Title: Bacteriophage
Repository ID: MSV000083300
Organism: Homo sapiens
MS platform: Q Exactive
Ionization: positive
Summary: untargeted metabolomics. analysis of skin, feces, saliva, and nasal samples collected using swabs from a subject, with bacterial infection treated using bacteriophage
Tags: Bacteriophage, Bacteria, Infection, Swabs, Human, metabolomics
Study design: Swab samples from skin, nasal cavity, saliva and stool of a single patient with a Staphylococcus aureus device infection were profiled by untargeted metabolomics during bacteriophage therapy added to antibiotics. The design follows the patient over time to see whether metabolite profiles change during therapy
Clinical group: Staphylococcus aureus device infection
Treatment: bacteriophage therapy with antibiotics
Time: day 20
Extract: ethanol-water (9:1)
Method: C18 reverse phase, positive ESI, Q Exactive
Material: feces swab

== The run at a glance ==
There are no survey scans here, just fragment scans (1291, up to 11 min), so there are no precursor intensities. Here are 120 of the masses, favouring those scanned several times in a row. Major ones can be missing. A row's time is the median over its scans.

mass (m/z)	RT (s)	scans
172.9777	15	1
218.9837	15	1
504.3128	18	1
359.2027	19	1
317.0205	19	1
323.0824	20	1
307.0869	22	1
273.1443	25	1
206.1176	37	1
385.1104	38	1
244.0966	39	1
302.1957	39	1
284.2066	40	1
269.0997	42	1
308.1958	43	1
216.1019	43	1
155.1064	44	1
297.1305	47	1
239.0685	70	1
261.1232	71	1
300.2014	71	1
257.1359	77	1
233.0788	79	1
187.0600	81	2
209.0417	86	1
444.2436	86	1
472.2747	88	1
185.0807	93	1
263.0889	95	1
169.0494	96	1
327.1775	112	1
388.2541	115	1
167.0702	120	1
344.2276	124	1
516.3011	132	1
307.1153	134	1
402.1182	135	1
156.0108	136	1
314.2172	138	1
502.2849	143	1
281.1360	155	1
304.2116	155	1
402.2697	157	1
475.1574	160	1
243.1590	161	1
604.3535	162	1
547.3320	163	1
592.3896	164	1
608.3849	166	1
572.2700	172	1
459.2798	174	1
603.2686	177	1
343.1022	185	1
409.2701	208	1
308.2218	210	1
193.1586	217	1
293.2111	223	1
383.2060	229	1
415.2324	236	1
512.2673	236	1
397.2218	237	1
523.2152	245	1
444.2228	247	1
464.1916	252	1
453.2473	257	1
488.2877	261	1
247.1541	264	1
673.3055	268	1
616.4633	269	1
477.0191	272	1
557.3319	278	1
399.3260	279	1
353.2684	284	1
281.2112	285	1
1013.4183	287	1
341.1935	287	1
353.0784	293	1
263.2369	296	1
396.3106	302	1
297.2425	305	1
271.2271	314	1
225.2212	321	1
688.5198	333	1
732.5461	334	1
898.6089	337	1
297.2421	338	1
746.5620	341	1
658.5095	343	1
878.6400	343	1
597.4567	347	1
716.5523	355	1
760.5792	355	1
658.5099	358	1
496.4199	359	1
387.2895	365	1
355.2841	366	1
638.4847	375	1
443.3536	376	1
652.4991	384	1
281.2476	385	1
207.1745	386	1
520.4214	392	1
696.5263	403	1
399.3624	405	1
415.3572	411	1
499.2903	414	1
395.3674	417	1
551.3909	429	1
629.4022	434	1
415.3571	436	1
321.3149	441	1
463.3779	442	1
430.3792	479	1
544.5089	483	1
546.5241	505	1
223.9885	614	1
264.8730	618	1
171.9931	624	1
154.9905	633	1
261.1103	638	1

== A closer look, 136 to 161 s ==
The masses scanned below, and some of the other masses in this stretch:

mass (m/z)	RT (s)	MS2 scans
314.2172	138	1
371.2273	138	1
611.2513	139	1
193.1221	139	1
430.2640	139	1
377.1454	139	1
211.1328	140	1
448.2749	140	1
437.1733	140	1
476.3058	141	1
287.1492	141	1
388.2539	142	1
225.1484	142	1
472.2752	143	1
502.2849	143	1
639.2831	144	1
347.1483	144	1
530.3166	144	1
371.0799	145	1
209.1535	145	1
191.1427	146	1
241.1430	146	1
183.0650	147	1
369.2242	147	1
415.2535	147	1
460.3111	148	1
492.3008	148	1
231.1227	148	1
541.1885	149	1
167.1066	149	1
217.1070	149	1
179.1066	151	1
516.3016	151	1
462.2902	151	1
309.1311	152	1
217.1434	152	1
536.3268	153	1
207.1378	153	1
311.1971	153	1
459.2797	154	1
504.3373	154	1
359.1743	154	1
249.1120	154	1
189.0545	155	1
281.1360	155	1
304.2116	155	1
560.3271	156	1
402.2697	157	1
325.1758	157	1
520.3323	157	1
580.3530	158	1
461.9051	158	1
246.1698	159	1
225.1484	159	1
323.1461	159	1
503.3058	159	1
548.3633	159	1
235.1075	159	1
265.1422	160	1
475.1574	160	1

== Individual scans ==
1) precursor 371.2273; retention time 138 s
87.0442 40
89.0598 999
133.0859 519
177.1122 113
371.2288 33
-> The ion is C16H35O9+. Estimated probability 0.99. Likely class: Organooxygen compounds.
Annotated peaks: m/z 87.0442 C4H7O2+; m/z 89.0598 C4H9O2+; m/z 133.0859 C6H13O3+; m/z 177.1122 C8H17O4+; m/z 371.2288 precursor

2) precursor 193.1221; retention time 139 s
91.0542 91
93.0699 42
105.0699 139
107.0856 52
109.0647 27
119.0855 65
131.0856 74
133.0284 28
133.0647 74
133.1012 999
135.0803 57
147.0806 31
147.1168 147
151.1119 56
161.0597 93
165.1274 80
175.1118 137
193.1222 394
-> The ion is C12H17O2+. Estimated probability 1.00.
Annotated peaks: m/z 91.0542 C7H7+; m/z 93.0699 C7H9+; m/z 105.0699 C8H9+ (C4H8O2 lost); m/z 107.0856 C8H11+ (C4H6O2 lost); m/z 119.0855 C9H11+ (C3H6O2 lost); m/z 131.0856 C10H11+ (C2H6O2 lost); m/z 133.0647 C9H9O+ (C3H8O lost); m/z 133.1012 C10H13+ (C2H4O2 lost); m/z 135.0803 C9H11O+ (C3H6O lost); m/z 147.1168 C11H15+ (CH2O2 lost); m/z 151.1119 C10H15O+ (C2H2O lost); m/z 165.1274 C11H17O+ (CO lost); m/z 175.1118 C12H15O+ (H2O lost); m/z 193.1222 precursor

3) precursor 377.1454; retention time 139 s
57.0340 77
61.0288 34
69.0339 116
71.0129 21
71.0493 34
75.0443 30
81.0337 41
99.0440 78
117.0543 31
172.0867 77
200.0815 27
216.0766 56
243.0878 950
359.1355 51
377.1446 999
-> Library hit: Riboflavin; C17H20N4O6; [M+H]+; Cc1cc2nc3c(=O)[nH]c(=O)nc-3n(CC(O)C(O)C(O)CO)c2cc1C. A positional isomer or stereoisomer could give the same spectrum. Belongs to Organoheterocyclic compounds > Pteridines and derivatives.
Annotated peaks: m/z 57.0340 C3H5O+; m/z 61.0288 C2H5O2+; m/z 69.0339 C4H5O+; m/z 71.0129 C3H3O2+; m/z 71.0493 C4H7O+; m/z 75.0443 C3H7O2+; m/z 81.0337 C5H5O+; m/z 99.0440 C5H7O2+; m/z 117.0543 C5H9O3+; m/z 172.0867 C10H10N3+; m/z 200.0815 C11H10N3O+; m/z 216.0766 C11H10N3O2+; m/z 243.0878 C12H11N4O2+ from *n1c2nc(=O)[nH]c(=O)c-2nc2cc(C)c(C)cc21; m/z 359.1355 C17H19N4O5+ (H2O lost); m/z 377.1446 precursor

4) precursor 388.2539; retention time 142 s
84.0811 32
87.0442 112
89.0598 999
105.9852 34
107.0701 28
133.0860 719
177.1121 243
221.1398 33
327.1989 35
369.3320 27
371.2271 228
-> Octaethylene glycol, OCCOCCOCCOCCOCCOCCOCCOCCO; C16H34O9, [M+NH4]+. No standard was run. Estimated probability 0.90. Likely class: Organooxygen compounds.
Annotated peaks: m/z 87.0442 C4H7O2+; m/z 89.0598 C4H9O2+ from *CCOCCO; m/z 133.0860 C6H13O3+ from *CCOCCOCCO; m/z 177.1121 C8H17O4+ from *CCOCCOCCOCCO; m/z 371.2271 C16H35O9+ (NH3 lost)
Possible structures for C16H34O9 [M+NH4]+ (probability): Octaethylene glycol, OCCOCCOCCOCCOCCOCCOCCOCCO (90%); not listed (10%)

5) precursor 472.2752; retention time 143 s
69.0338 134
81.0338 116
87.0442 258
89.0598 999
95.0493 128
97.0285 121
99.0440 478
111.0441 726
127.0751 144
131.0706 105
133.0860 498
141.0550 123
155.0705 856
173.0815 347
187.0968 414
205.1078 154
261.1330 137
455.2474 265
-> Likely formula C20H38O11 ([M+NH4]+, ion C20H42NO11+). Estimated probability 0.92.
Annotated peaks: m/z 69.0338 C4H5O+; m/z 81.0338 C5H5O+; m/z 87.0442 C4H7O2+; m/z 89.0598 C4H9O2+; m/z 95.0493 C6H7O+; m/z 97.0285 C5H5O2+; m/z 99.0440 C5H7O2+; m/z 111.0441 C6H7O2+; m/z 127.0751 C7H11O2+; m/z 131.0706 C6H11O3+; m/z 133.0860 C6H13O3+; m/z 141.0550 C7H9O3+; m/z 155.0705 C8H11O3+; m/z 173.0815 C8H13O4+; m/z 187.0968 C9H15O4+; m/z 205.1078 C9H17O5+; m/z 455.2474 C20H39O11+ (NH3 lost)

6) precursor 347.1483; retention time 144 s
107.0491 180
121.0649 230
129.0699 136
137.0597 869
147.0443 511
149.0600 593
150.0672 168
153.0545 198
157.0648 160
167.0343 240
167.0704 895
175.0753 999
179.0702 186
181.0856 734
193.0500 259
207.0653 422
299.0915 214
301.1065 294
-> Likely formula C19H22O6 ([M+H]+, ion C19H23O6+). Estimated probability 0.95.
Annotated peaks: m/z 107.0491 C7H7O+; m/z 121.0649 C8H9O+; m/z 129.0699 C10H9+; m/z 137.0597 C8H9O2+; m/z 147.0443 C9H7O2+; m/z 149.0600 C9H9O2+; m/z 150.0672 C9H10O2+•; m/z 153.0545 C8H9O3+; m/z 157.0648 C11H9O+; m/z 167.0343 C8H7O4+; m/z 167.0704 C9H11O3+; m/z 175.0753 C11H11O2+; m/z 179.0702 C10H11O3+; m/z 181.0856 C10H13O3+; m/z 193.0500 C10H9O4+; m/z 207.0653 C11H11O4+; m/z 299.0915 C17H15O5+; m/z 301.1065 C17H17O5+ (C2H6O lost)

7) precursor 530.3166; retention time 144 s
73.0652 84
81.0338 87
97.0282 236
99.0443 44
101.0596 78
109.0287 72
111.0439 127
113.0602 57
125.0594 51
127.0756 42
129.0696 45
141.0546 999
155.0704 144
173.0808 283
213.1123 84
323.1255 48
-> Fragments with one fitting formula: 173.0808 C8H13O4+, 155.0704 C8H11O3+, 141.0546 C7H9O3+, 125.0594 C7H9O2+, 113.0602 C6H9O2+, 111.0439 C6H7O2+, 109.0287 C6H5O2+, 101.0596 C5H9O2+, 97.0282 C5H5O2+, 81.0338 C5H5O+, 73.0652 C4H9O+.

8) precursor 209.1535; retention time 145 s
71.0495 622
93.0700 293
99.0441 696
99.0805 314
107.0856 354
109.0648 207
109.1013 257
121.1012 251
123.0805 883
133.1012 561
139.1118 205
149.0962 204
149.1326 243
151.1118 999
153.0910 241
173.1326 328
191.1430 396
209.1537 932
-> Likely formula C13H20O2 ([M+H]+, ion C13H21O2+). Estimated probability 0.80.
Annotated peaks: m/z 71.0495 C4H7O+; m/z 93.0700 C7H9+; m/z 99.0441 C5H7O2+; m/z 99.0805 C6H11O+; m/z 107.0856 C8H11+; m/z 109.0648 C7H9O+; m/z 109.1013 C8H13+; m/z 121.1012 C9H13+ (C4H8O2 lost); m/z 123.0805 C8H11O+ (C5H10O lost); m/z 133.1012 C10H13+ (C3H8O2 lost); m/z 139.1118 C9H15O+ (C4H6O lost); m/z 149.0962 C10H13O+ (C3H8O lost); m/z 149.1326 C11H17+ (C2H4O2 lost); m/z 151.1118 C10H15O+ (C3H6O lost); m/z 153.0910 C9H13O2+ (C4H8 lost); m/z 173.1326 C13H17+ (2 H2O lost); m/z 191.1430 C13H19O+ (H2O lost); m/z 209.1537 precursor
Possible structures for C13H20O2 [M+H]+ (probability): CC(=O)C=CC12OC1(C)CCCC2(C)C (16%); 3,5,5-trimethyl-4-(3-oxobutyl)cyclohex-2-en-1-one, CC(=O)CCC1C(C)=CC(=O)CC1(C)C (9%); not listed (75%)

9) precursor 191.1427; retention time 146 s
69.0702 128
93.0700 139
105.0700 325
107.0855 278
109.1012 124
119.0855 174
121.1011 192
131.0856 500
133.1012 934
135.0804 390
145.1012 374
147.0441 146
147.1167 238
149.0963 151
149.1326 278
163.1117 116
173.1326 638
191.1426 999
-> Appears at about the same time as scan 8, and together they fit one molecule, C13H20O2, as [M+H]+ there and [M+H-H2O]+ here. So this ion is probably C13H19O+.
Annotated peaks: m/z 69.0702 C5H9+; m/z 93.0700 C7H9+ (C6H10O lost); m/z 105.0700 C8H9+ (C5H10O lost); m/z 107.0855 C8H11+ (C5H8O lost); m/z 109.1012 C8H13+ (C5H6O lost); m/z 119.0855 C9H11+ (C4H8O lost); m/z 121.1011 C9H13+ (C4H6O lost); m/z 131.0856 C10H11+ (C3H8O lost); m/z 133.1012 C10H13+ (C3H6O lost); m/z 135.0804 C9H11O+ (C4H8 lost); m/z 145.1012 C11H13+ (C2H6O lost); m/z 147.1167 C11H15+ (C2H4O lost); m/z 149.0963 C10H13O+ (C3H6 lost); m/z 149.1326 C11H17+ (C2H2O lost); m/z 163.1117 C11H15O+ (C2H4 lost); m/z 173.1326 C13H17+ (H2O lost); m/z 191.1426 precursor

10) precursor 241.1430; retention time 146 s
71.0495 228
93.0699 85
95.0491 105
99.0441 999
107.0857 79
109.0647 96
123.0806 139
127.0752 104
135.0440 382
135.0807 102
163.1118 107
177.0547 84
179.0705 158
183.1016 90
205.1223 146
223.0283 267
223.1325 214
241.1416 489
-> The ion is C13H21O4+. Estimated probability 0.99.
Annotated peaks: m/z 71.0495 C4H7O+; m/z 93.0699 C7H9+; m/z 95.0491 C6H7O+; m/z 99.0441 C5H7O2+; m/z 107.0857 C8H11+; m/z 109.0647 C7H9O+; m/z 123.0806 C8H11O+; m/z 127.0752 C7H11O2+; m/z 135.0807 C9H11O+; m/z 163.1118 C11H15O+ (C2H6O3 lost); m/z 179.0705 C10H11O3+; m/z 183.1016 C10H15O3+ (C3H6O lost); m/z 205.1223 C13H17O2+ (2 H2O lost); m/z 223.1325 C13H19O3+ (H2O lost); m/z 241.1416 precursor
Possible structures for C13H20O4 [M+H]+ (probability): tridecane-2,5,8,11-tetrone, CCC(=O)CCC(=O)CCC(=O)CCC(C)=O (10%); tridecane-2,5,8,12-tetrone, CC(=O)CCCC(=O)CCC(=O)CCC(C)=O (6%); tridecane-2,5,9,12-tetrone, CC(=O)CCC(=O)CCCC(=O)CCC(C)=O (6%); not listed (78%)

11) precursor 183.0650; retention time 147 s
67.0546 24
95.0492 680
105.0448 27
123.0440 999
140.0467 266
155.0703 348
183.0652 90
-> Level 2: Syringaldehyde | C9H10O4 | [M+H]+ | COc1cc(C=O)cc(OC)c1O Stereochemistry is not determined. (Benzenoids > Phenols).
Annotated peaks: m/z 67.0546 C5H7+; m/z 95.0492 C6H7O+ (C3H4O3 lost); m/z 123.0440 C7H7O2+ (C2H4O2 lost); m/z 140.0467 C7H8O3+•; m/z 155.0703 C8H11O3+ (CO lost); m/z 183.0652 precursor

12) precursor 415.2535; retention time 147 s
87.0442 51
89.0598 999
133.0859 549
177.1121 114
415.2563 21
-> The ion is C18H39O10+. Estimated probability 1.00. Likely class: Organooxygen compounds.
Annotated peaks: m/z 87.0442 C4H7O2+; m/z 89.0598 C4H9O2+; m/z 133.0859 C6H13O3+; m/z 177.1121 C8H17O4+; m/z 415.2563 precursor

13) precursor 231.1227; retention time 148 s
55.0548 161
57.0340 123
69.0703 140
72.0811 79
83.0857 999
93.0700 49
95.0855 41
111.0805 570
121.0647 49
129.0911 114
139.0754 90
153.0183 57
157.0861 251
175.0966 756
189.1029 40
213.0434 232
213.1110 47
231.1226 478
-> The ion is C11H19O5+. Estimated probability 0.99.
Annotated peaks: m/z 55.0548 C4H7+; m/z 57.0340 C3H5O+; m/z 69.0703 C5H9+; m/z 83.0857 C6H11+; m/z 93.0700 C7H9+; m/z 95.0855 C7H11+; m/z 111.0805 C7H11O+; m/z 121.0647 C8H9O+; m/z 129.0911 C7H13O2+; m/z 139.0754 C8H11O2+ (C3H8O3 lost); m/z 157.0861 C8H13O3+ (C3H6O2 lost); m/z 175.0966 C8H15O4+ (C3H4O lost); m/z 231.1226 precursor
Possible structures for C11H18O5 [M+H]+ (probability): 8-(oxiran-2-ylmethoxy)-8-oxooctanoic acid, O=C(O)CCCCCCC(=O)OCC1CO1 (24%); O=C1CCCCCCC(=O)OC(CO)CO1 (in silico) (3%); not listed (73%)

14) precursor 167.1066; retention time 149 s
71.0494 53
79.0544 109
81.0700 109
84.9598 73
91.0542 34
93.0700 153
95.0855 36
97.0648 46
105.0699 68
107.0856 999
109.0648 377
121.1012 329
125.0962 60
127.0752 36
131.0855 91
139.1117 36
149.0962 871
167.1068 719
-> The ion is C10H15O2+. Estimated probability 1.00.
Annotated peaks: m/z 71.0494 C4H7O+ (C6H8O lost); m/z 79.0544 C6H7+ (C4H8O2 lost); m/z 81.0700 C6H9+ (C4H6O2 lost); m/z 93.0700 C7H9+ (C3H6O2 lost); m/z 97.0648 C6H9O+ (C4H6O lost); m/z 105.0699 C8H9+ (C2H6O2 lost); m/z 107.0856 C8H11+ (C2H4O2 lost); m/z 109.0648 C7H9O+ (C3H6O lost); m/z 121.1012 C9H13+ (CH2O2 lost); m/z 125.0962 C8H13O+ (C2H2O lost); m/z 131.0855 C10H11+ (2 H2O lost); m/z 149.0962 C10H13O+ (H2O lost); m/z 167.1068 precursor

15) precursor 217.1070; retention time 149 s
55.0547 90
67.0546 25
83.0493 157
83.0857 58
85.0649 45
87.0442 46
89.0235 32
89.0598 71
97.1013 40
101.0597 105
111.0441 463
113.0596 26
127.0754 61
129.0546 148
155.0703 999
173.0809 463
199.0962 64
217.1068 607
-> The ion is C10H17O5+. Estimated probability 0.99.
Annotated peaks: m/z 55.0547 C4H7+; m/z 83.0493 C5H7O+; m/z 83.0857 C6H11+; m/z 85.0649 C5H9O+; m/z 87.0442 C4H7O2+; m/z 89.0598 C4H9O2+; m/z 101.0597 C5H9O2+; m/z 111.0441 C6H7O2+; m/z 127.0754 C7H11O2+ (C3H6O3 lost); m/z 129.0546 C6H9O3+ (C4H8O2 lost); m/z 155.0703 C8H11O3+ (C2H6O2 lost); m/z 173.0809 C8H13O4+ (C2H4O lost); m/z 199.0962 C10H15O4+ (H2O lost); m/z 217.1068 precursor

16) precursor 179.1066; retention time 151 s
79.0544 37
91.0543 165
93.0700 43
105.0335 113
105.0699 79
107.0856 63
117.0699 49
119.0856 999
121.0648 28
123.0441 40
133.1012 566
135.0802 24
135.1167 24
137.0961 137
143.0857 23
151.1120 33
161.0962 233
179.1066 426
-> The ion is C11H15O2+. Estimated probability 1.00.
Annotated peaks: m/z 91.0543 C7H7+ (C4H8O2 lost); m/z 93.0700 C7H9+ (C4H6O2 lost); m/z 105.0335 C7H5O+ (C4H10O lost); m/z 105.0699 C8H9+ (C3H6O2 lost); m/z 107.0856 C8H11+ (C3H4O2 lost); m/z 117.0699 C9H9+ (C2H6O2 lost); m/z 119.0856 C9H11+ (C2H4O2 lost); m/z 133.1012 C10H13+ (CH2O2 lost); m/z 137.0961 C9H13O+ (C2H2O lost); m/z 161.0962 C11H13O+ (H2O lost); m/z 179.1066 precursor

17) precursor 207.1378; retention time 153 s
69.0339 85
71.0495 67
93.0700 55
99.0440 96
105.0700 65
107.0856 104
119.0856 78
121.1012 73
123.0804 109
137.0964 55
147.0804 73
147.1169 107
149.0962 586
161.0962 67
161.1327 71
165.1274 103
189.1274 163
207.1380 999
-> Likely formula C13H18O2 ([M+H]+, ion C13H19O2+). Estimated probability 0.79.
Annotated peaks: m/z 69.0339 C4H5O+; m/z 71.0495 C4H7O+; m/z 93.0700 C7H9+; m/z 99.0440 C5H7O2+; m/z 105.0700 C8H9+; m/z 107.0856 C8H11+; m/z 119.0856 C9H11+ (C4H8O2 lost); m/z 121.1012 C9H13+ (C4H6O2 lost); m/z 123.0804 C8H11O+ (C5H8O lost); m/z 137.0964 C9H13O+ (C4H6O lost); m/z 147.0804 C10H11O+ (C3H8O lost); m/z 147.1169 C11H15+ (C2H4O2 lost); m/z 149.0962 C10H13O+ (C3H6O lost); m/z 161.0962 C11H13O+ (C2H6O lost); m/z 161.1327 C12H17+ (CH2O2 lost); m/z 165.1274 C11H17O+ (C2H2O lost); m/z 189.1274 C13H17O+ (H2O lost); m/z 207.1380 precursor
Possible structures for C13H18O2 [M+H]+ (probability): 4-Oxo-b-ionone, CC(=O)C=CC1=C(C)C(=O)CCC1(C)C (7%); CC1=CCC2(O1)C(C)=CC(=O)CC2(C)C (6%); 3,5,5-trimethyl-4-[(E)-3-oxobut-1-enyl]cyclohex-3-en-1-one, CC(=O)C=CC1=C(C)CC(=O)CC1(C)C (5%); not listed (82%)

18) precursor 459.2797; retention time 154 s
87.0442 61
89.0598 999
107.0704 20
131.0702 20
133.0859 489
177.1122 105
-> The ion is C20H43O11+. Estimated probability 0.99. Likely class: Organooxygen compounds.
Annotated peaks: m/z 87.0442 C4H7O2+; m/z 89.0598 C4H9O2+; m/z 133.0859 C6H13O3+; m/z 177.1122 C8H17O4+

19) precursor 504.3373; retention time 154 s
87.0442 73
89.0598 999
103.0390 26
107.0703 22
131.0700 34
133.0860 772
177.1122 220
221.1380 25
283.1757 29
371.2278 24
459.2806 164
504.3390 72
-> Tentatively CCOCCOCCOCCOCCOCCOCCOCCOCCOCCOCCO (C22H46O11, [M+NH4]+). Estimated probability 0.64. Likely class: Organooxygen compounds.
Annotated peaks: m/z 87.0442 C4H7O2+; m/z 89.0598 C4H9O2+; m/z 133.0860 C6H13O3+; m/z 177.1122 C8H17O4+; m/z 459.2806 C20H43O11+ (C2H7N lost); m/z 504.3390 precursor
Possible structures for C22H46O11 [M+NH4]+ (probability): CCOCCOCCOCCOCCOCCOCCOCCOCCOCCOCCO (64%); OCCOCCOCCOCCOCCCCOCCOCCOCCOCCOCCO (3%); not listed (33%)

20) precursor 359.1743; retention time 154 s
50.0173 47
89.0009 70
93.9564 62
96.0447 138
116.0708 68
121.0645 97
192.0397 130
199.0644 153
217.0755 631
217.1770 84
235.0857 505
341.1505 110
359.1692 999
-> Reads as metal adduct ion. Estimated probability 0.77.

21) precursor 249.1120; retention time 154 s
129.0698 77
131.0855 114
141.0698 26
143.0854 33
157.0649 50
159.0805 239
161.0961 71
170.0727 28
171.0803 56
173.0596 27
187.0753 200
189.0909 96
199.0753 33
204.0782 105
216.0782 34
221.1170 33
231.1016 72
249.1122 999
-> The ion is C14H17O4+. Estimated probability 1.00.
Annotated peaks: m/z 129.0698 C10H9+; m/z 131.0855 C10H11+; m/z 141.0698 C11H9+; m/z 143.0854 C11H11+; m/z 157.0649 C11H9O+ (C3H8O3 lost); m/z 159.0805 C11H11O+ (C3H6O3 lost); m/z 161.0961 C11H13O+ (C3H4O3 lost); m/z 170.0727 C12H10O+•; m/z 171.0803 C12H11O+ (C2H6O3 lost); m/z 173.0596 C11H9O2+ (C3H8O2 lost); m/z 187.0753 C12H11O2+ (C2H6O2 lost); m/z 189.0909 C12H13O2+ (C2H4O2 lost); m/z 199.0753 C13H11O2+; m/z 204.0782 C12H12O3+•; m/z 216.0782 C13H12O3+•; m/z 221.1170 C13H17O3+ (CO lost); m/z 231.1016 C14H15O3+ (H2O lost); m/z 249.1122 precursor

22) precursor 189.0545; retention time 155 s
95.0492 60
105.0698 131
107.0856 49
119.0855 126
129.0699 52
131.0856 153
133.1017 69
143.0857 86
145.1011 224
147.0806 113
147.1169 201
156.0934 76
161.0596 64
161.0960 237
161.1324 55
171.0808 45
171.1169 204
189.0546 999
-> Ion formula probably C11H9O3+. Possibly formed in the source.

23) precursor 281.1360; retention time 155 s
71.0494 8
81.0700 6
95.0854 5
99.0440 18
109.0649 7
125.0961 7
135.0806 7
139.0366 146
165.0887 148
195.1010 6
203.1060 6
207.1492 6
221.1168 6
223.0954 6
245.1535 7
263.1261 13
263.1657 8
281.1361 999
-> Likely formula C13H22O5 ([M+Na]+, ion C13H22NaO5+). Estimated probability 0.72.
Annotated peaks: m/z 71.0494 C4H7O+; m/z 81.0700 C6H9+; m/z 99.0440 C5H7O2+; m/z 109.0649 C7H9O+; m/z 125.0961 C8H13O+; m/z 135.0806 C9H11O+; m/z 139.0366 C5H8NaO3+; m/z 165.0887 C8H14NaO2+; m/z 195.1010 C11H15O3+; m/z 203.1060 C13H15O2+; m/z 221.1168 C13H17O3+; m/z 263.1261 C13H20NaO4+ (H2O lost); m/z 281.1361 precursor

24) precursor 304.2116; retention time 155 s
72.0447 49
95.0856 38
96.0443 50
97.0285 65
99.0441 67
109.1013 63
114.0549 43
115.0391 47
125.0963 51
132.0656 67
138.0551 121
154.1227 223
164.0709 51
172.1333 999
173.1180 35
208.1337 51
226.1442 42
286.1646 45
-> The ion is C15H30NO5+. Estimated probability 0.91.
Annotated peaks: m/z 72.0447 C3H6NO+; m/z 96.0443 C5H6NO+; m/z 97.0285 C5H5O2+; m/z 99.0441 C5H7O2+; m/z 109.1013 C8H13+; m/z 114.0549 C5H8NO2+; m/z 115.0391 C5H7O3+; m/z 125.0963 C8H13O+; m/z 132.0656 C5H10NO3+; m/z 138.0551 C7H8NO2+; m/z 154.1227 C9H16NO+; m/z 164.0709 C9H10NO2+; m/z 172.1333 C9H18NO2+; m/z 208.1337 C12H18NO2+; m/z 226.1442 C12H20NO3+

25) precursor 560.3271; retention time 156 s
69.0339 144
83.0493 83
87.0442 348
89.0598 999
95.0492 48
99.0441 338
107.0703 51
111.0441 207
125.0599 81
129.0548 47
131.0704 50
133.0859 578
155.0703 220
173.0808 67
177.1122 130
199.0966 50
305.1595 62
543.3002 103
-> Likely formula C24H46O13 ([M+NH4]+, ion C24H50NO13+). Estimated probability 0.98.
Annotated peaks: m/z 69.0339 C4H5O+; m/z 83.0493 C5H7O+; m/z 87.0442 C4H7O2+; m/z 89.0598 C4H9O2+; m/z 95.0492 C6H7O+; m/z 99.0441 C5H7O2+; m/z 107.0703 C4H11O3+; m/z 111.0441 C6H7O2+; m/z 125.0599 C7H9O2+; m/z 129.0548 C6H9O3+; m/z 131.0704 C6H11O3+; m/z 133.0859 C6H13O3+; m/z 155.0703 C8H11O3+; m/z 173.0808 C8H13O4+; m/z 177.1122 C8H17O4+; m/z 199.0966 C10H15O4+; m/z 305.1595 C14H25O7+; m/z 543.3002 C24H47O13+ (NH3 lost)

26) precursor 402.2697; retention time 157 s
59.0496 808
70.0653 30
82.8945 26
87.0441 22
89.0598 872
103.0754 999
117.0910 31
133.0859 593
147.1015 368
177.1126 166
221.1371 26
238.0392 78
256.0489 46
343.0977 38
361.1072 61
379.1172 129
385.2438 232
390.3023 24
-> Tentatively COCCOCCOCCOCCOCCOCCOCCOCCO (C17H36O9, [M+NH4]+). Estimated probability 0.70. Likely class: Organooxygen compounds.
Annotated peaks: m/z 59.0496 C3H7O+; m/z 89.0598 C4H9O2+; m/z 103.0754 C5H11O2+; m/z 133.0859 C6H13O3+; m/z 147.1015 C7H15O3+; m/z 177.1126 C8H17O4+; m/z 385.2438 C17H37O9+ (NH3 lost)
Possible structures for C17H36O9 [M+NH4]+ (probability): COCCOCCOCCOCCOCCOCCOCCOCCO (70%); not listed (30%)

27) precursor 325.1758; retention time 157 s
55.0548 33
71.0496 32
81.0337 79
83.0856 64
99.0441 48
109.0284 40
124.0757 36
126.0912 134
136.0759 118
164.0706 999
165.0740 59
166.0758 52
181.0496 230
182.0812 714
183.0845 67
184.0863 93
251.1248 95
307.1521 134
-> Ion formula probably C16H25N2O5+. The call may need more than this one scan. Estimated probability 0.72.
Annotated peaks: m/z 81.0337 C5H5O+; m/z 83.0856 C6H11+; m/z 99.0441 C5H7O2+; m/z 109.0284 C6H5O2+; m/z 126.0912 C7H12NO+; m/z 136.0759 C8H10NO+; m/z 164.0706 C9H10NO2+; m/z 181.0496 C9H9O4+; m/z 182.0812 C9H12NO3+

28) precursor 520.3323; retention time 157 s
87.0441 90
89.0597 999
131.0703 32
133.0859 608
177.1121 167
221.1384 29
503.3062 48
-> Putatively undecaethylene glycol (C22H46O12, [M+NH4]+): OCCOCCOCCOCCOCCOCCOCCOCCOCCOCCOCCO A positional isomer or stereoisomer could give the same spectrum. (Organic oxygen compounds > Organooxygen compounds).
Annotated peaks: m/z 87.0441 C4H7O2+; m/z 89.0597 C4H9O2+ from *CCOCCO; m/z 131.0703 C6H11O3+; m/z 133.0859 C6H13O3+ from *CCOCCOCCO; m/z 177.1121 C8H17O4+ from *CCOCCOCCOCCO; m/z 221.1384 C10H21O5+ from *CCOCCOCCOCCOCCO; m/z 503.3062 C22H47O12+ (NH3 lost)

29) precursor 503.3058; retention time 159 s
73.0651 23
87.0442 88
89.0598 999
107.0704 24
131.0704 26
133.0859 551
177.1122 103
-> Appears at about the same time as scan 28, and the two masses fit one molecule, C22H46O12, as [M+NH4]+ there and [M+H]+ here. C22H46O12, seen as [M+H]+. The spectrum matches undecaethylene glycol, OCCOCCOCCOCCOCCOCCOCCOCCOCCOCCOCCO (MSI level 2). (Organooxygen compounds).
Annotated peaks: m/z 87.0442 C4H7O2+; m/z 89.0598 C4H9O2+ from *CCOCCO; m/z 107.0704 C4H11O3+ from *OCCOCCO; m/z 131.0704 C6H11O3+; m/z 133.0859 C6H13O3+ from *CCOCCOCCO; m/z 177.1122 C8H17O4+ from *CCOCCOCCOCCO

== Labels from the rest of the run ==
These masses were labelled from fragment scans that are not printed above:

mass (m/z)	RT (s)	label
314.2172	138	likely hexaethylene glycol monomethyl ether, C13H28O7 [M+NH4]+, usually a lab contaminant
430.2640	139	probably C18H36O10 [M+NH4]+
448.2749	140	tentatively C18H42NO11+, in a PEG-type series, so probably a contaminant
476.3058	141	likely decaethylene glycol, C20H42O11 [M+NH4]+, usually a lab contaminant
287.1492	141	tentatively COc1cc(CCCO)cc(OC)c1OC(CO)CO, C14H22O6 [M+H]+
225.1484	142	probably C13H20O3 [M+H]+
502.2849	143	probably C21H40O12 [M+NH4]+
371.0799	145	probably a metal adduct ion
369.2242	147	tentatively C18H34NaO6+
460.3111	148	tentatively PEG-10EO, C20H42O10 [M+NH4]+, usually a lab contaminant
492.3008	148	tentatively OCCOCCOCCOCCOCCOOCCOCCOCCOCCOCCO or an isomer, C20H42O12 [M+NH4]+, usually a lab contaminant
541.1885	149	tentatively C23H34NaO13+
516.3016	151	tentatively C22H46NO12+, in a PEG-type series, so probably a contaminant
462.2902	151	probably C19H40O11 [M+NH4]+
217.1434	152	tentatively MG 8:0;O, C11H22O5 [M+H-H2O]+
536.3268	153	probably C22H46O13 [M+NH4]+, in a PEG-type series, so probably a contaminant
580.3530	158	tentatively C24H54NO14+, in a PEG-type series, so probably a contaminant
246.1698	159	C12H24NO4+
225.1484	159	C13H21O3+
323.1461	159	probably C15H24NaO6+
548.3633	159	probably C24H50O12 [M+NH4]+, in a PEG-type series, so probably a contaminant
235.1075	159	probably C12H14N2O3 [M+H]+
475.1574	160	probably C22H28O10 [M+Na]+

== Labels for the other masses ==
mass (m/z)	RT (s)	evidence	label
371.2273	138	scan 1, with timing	probably [M+H]+ of the molecule that gives 388.2539 (Octaethylene glycol), usually a lab contaminant
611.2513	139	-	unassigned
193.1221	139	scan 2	C12H17O2+
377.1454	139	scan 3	putatively Riboflavin, C17H20N4O6 [M+H]+
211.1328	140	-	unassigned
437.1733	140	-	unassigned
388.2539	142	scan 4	Octaethylene glycol, C16H34O9 [M+NH4]+, usually a lab contaminant
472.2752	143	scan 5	probably C20H38O11 [M+NH4]+, in a PEG-type series, so probably a contaminant
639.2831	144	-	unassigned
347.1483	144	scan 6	probably C19H22O6 [M+H]+
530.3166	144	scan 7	unassigned
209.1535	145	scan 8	probably C13H20O2 [M+H]+
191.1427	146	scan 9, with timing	probably [M+H-H2O]+ of the molecule that gives 209.1535 (C13H20O2)
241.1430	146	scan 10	C13H21O4+
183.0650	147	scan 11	putatively Syringaldehyde, C9H10O4 [M+H]+
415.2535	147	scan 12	C18H39O10+, in a PEG-type series, so probably a contaminant
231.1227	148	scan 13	C11H19O5+
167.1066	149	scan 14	C10H15O2+
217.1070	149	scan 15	C10H17O5+
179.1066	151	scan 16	C11H15O2+
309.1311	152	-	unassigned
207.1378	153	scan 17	probably C13H18O2 [M+H]+
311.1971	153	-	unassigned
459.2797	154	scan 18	C20H43O11+, in a PEG-type series, so probably a contaminant
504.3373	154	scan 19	tentatively CCOCCOCCOCCOCCOCCOCCOCCOCCOCCOCCO, C22H46O11 [M+NH4]+, usually a lab contaminant
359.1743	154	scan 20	probably a metal adduct ion
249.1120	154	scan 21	C14H17O4+
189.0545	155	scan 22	tentatively C11H9O3+
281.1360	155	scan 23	probably C13H22O5 [M+Na]+
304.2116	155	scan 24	C15H30NO5+
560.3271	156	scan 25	probably C24H46O13 [M+NH4]+, in a PEG-type series, so probably a contaminant
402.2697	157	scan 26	tentatively COCCOCCOCCOCCOCCOCCOCCOCCO, C17H36O9 [M+NH4]+, usually a lab contaminant
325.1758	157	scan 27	tentatively C16H25N2O5+
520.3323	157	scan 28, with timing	probably [M+NH4]+ of the molecule that gives 503.3058 (putatively undecaethylene glycol), usually a lab contaminant
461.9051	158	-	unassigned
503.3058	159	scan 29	putatively undecaethylene glycol, C22H46O12 [M+H]+, usually a lab contaminant
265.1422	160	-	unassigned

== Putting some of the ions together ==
- At 142 s, 2 masses probably come from one molecule, Octaethylene glycol (C16H34O9), usually a lab contaminant: 388.2539 [M+NH4]+ and 371.2273 [M+H]+.
- At 145 s, 2 masses probably come from one molecule, C13H20O2: 209.1535 [M+H]+ and 191.1427 [M+H-H2O]+.
- At 159 s, 2 masses probably come from one molecule, putatively undecaethylene glycol (C22H46O12), usually a lab contaminant: 503.3058 [M+H]+ and 520.3323 [M+NH4]+.